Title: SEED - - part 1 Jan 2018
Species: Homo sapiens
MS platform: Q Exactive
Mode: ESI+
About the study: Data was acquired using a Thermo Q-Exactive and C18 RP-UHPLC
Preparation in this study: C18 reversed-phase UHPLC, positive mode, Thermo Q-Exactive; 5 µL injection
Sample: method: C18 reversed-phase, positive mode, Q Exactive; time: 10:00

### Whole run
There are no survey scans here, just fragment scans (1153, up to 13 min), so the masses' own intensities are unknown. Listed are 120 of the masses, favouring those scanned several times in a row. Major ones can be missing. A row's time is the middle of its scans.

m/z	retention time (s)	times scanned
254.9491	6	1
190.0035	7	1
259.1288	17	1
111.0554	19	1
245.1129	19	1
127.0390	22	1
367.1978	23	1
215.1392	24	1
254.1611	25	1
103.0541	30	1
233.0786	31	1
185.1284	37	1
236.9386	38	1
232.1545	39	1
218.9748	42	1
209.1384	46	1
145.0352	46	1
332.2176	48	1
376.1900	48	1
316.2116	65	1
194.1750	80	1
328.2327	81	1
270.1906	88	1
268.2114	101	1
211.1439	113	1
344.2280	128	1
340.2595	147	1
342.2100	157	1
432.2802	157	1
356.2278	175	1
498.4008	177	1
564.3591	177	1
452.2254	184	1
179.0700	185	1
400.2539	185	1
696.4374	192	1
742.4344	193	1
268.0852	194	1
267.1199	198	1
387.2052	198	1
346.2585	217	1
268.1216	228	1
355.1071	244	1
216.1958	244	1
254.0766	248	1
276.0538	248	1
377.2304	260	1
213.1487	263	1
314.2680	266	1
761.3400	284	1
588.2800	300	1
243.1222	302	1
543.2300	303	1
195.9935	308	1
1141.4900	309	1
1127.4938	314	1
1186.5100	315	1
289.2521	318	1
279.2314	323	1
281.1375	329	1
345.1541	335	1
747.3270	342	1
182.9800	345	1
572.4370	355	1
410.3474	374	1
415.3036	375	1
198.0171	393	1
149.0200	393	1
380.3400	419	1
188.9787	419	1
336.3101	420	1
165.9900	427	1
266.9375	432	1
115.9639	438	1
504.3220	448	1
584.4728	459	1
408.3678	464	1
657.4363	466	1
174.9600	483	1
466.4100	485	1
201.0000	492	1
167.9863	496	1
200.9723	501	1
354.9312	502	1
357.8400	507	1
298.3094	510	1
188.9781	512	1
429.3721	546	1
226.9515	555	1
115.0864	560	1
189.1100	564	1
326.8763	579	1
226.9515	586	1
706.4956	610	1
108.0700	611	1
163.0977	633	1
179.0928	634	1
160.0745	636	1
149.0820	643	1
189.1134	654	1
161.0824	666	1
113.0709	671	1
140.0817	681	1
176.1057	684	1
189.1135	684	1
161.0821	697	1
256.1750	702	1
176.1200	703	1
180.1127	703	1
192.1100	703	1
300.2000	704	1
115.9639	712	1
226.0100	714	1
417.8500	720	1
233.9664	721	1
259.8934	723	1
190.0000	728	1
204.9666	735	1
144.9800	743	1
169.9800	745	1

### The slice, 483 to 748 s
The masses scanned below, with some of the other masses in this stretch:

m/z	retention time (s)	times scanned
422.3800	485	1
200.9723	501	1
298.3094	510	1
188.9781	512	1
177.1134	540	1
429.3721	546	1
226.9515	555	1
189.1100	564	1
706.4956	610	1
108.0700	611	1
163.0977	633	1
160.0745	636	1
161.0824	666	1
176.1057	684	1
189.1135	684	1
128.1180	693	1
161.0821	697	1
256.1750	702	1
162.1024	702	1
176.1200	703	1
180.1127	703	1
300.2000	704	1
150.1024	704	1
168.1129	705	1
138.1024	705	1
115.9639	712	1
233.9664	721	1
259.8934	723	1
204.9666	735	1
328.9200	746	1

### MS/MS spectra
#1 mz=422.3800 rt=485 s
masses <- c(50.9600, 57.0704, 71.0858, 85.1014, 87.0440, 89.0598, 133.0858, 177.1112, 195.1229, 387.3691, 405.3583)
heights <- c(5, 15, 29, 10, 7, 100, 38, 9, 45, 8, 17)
By mass alone: 89.0598 C4H9O2+, 87.0440 C4H7O2+, 85.1014 C6H13+, 71.0858 C5H11+, 57.0704 C4H9+.

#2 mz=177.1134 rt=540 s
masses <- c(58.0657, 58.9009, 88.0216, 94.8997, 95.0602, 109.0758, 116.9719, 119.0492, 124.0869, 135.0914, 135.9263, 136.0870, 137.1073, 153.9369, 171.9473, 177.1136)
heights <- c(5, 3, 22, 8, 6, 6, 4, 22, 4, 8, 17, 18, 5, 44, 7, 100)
The ion is C9H13N4+. This ion alone may not settle the call.

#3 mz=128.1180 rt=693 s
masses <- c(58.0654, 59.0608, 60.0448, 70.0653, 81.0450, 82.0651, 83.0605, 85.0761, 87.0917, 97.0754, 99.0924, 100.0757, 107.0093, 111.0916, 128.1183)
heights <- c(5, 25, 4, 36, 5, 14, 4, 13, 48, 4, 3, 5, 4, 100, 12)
The ion is C6H14N3+. (p = 1.00).
Annotated peaks: m/z 128.1183 precursor; m/z 111.0916 C6H11N2+; m/z 87.0917 C4H11N2+; m/z 85.0761 C4H9N2+; m/z 82.0651 C5H8N+; m/z 70.0653 C4H8N+; m/z 59.0608 C2H7N2+; m/z 58.0654 C3H8N+

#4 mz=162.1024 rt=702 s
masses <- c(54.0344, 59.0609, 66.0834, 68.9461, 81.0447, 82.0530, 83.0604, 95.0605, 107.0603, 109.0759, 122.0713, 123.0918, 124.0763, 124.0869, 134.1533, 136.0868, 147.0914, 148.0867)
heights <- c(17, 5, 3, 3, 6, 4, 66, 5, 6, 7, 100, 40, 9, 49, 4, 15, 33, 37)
Ion formula probably C9H12N3+. (p = 0.81).
Annotated peaks: m/z 148.0867 C8H10N3+; m/z 136.0868 C7H10N3+; m/z 124.0869 C6H10N3+; m/z 123.0918 C7H11N2+; m/z 122.0713 C6H8N3+; m/z 109.0759 C6H9N2+; m/z 107.0603 C6H7N2+; m/z 95.0605 C5H7N2+; m/z 83.0604 C4H7N2+; m/z 81.0447 C4H5N2+; m/z 59.0609 C2H7N2+; m/z 54.0344 C3H4N+

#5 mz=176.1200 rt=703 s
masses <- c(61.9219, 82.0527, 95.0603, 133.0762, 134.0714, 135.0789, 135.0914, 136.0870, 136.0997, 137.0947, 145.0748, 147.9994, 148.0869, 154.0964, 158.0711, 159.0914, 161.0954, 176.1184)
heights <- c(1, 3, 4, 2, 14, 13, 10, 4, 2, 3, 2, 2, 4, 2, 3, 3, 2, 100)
The ion is C10H14N3+. (p = 0.91).
Annotated peaks: m/z 176.1184 precursor; m/z 161.0954 C9H11N3+•; m/z 159.0914 C10H11N2+; m/z 148.0869 C8H10N3+; m/z 136.0997 C8H12N2+•; m/z 136.0870 C7H10N3+; m/z 135.0914 C8H11N2+; m/z 135.0789 C7H9N3+•; m/z 134.0714 C7H8N3+; m/z 133.0762 C8H9N2+; m/z 95.0603 C5H7N2+

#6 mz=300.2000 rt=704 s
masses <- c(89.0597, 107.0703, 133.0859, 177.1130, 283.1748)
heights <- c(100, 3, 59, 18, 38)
Hexaethylene glycol, OCCOCCOCCOCCOCCOCCO or a close isomer (C12H26O7, [M+NH4]+). (p = 0.94). Likely class: Organooxygen compounds.
Annotated peaks: m/z 283.1748 C12H27O7+; m/z 133.0859 C6H13O3+; m/z 89.0597 C4H9O2+
Chance of each structure for C12H26O7 [M+NH4]+: Hexaethylene glycol, OCCOCCOCCOCCOCCOCCO (47%); not listed (53%)

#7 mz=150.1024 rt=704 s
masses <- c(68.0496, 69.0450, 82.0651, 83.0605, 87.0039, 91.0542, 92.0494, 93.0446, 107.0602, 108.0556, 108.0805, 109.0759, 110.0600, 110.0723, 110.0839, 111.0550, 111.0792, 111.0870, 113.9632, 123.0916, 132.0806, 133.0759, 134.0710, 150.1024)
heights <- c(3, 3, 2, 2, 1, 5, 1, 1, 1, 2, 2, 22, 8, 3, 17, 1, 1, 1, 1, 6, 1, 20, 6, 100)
The ion is C8H12N3+. (p = 1.00).
Annotated peaks: m/z 150.1024 precursor; m/z 134.0710 C7H8N3+; m/z 133.0759 C8H9N2+; m/z 123.0916 C7H11N2+; m/z 110.0723 C5H8N3+; m/z 109.0759 C6H9N2+; m/z 108.0805 C7H10N+; m/z 108.0556 C5H6N3+; m/z 107.0602 C6H7N2+; m/z 92.0494 C6H6N+; m/z 91.0542 C7H7+; m/z 83.0605 C4H7N2+; m/z 82.0651 C5H8N+; m/z 69.0450 C3H5N2+; m/z 68.0496 C4H6N+

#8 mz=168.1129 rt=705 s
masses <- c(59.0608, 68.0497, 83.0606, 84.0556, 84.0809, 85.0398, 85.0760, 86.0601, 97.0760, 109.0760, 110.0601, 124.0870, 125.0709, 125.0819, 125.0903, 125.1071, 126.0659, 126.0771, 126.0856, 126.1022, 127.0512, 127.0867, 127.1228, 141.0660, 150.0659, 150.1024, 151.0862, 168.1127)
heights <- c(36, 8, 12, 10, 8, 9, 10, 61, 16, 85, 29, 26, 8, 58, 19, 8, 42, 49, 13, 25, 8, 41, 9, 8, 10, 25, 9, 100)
The ion is C8H14N3O+. (p = 0.96).
Annotated peaks: m/z 168.1127 precursor; m/z 151.0862 C8H11N2O+; m/z 150.1024 C8H12N3+; m/z 127.0867 C6H11N2O+; m/z 126.1022 C6H12N3+; m/z 126.0659 C5H8N3O+; m/z 125.1071 C7H13N2+; m/z 125.0709 C6H9N2O+; m/z 124.0870 C6H10N3+; m/z 110.0601 C6H8NO+; m/z 109.0760 C6H9N2+; m/z 97.0760 C5H9N2+; m/z 86.0601 C4H8NO+; m/z 85.0760 C4H9N2+; m/z 85.0398 C3H5N2O+; m/z 84.0809 C5H10N+; m/z 84.0556 C3H6N3+; m/z 83.0606 C4H7N2+; m/z 68.0497 C4H6N+; m/z 59.0608 C2H7N2+

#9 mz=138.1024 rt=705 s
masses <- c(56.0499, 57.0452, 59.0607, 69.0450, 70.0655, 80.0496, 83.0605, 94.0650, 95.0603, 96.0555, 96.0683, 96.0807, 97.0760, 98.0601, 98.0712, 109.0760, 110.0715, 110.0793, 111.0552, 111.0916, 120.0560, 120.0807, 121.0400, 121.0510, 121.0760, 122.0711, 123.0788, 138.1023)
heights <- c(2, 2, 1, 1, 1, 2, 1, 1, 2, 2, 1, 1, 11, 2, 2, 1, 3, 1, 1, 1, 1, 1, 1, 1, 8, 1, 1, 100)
The ion is C7H12N3+. (p = 1.00).
Annotated peaks: m/z 138.1023 precursor; m/z 122.0711 C6H8N3+; m/z 121.0760 C7H9N2+; m/z 111.0916 C6H11N2+; m/z 110.0715 C5H8N3+; m/z 109.0760 C6H9N2+; m/z 98.0712 C4H8N3+; m/z 97.0760 C5H9N2+; m/z 96.0807 C6H10N+; m/z 96.0555 C4H6N3+; m/z 95.0603 C5H7N2+; m/z 94.0650 C6H8N+; m/z 83.0605 C4H7N2+; m/z 80.0496 C5H6N+; m/z 70.0655 C4H8N+; m/z 69.0450 C3H5N2+; m/z 59.0607 C2H7N2+; m/z 57.0452 C2H5N2+; m/z 56.0499 C3H6N+

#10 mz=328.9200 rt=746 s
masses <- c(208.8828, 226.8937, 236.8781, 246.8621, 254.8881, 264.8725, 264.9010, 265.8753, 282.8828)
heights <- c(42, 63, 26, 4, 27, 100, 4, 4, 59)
Likely inorganic or metal-containing ion. (p = 0.80)

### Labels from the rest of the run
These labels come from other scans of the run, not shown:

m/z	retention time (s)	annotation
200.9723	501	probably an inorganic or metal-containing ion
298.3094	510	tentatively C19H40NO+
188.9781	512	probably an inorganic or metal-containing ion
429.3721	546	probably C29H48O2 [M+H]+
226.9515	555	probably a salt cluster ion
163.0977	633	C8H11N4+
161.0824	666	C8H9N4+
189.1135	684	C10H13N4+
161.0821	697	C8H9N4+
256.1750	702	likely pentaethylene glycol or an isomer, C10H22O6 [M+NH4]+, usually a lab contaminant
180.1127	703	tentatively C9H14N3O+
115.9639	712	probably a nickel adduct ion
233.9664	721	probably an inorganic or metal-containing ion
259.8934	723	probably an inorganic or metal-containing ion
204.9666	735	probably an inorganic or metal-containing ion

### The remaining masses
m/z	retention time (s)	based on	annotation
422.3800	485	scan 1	no label
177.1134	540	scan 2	probably C9H13N4+
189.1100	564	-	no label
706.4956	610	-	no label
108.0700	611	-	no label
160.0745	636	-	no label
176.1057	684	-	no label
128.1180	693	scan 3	C6H14N3+
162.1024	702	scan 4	tentatively C9H12N3+
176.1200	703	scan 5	C10H14N3+
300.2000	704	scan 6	Hexaethylene glycol or an isomer, C12H26O7 [M+NH4]+, usually a lab contaminant
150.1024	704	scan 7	C8H12N3+
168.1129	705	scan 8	C8H14N3O+
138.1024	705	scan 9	C7H12N3+
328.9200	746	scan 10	probably an inorganic or metal-containing ion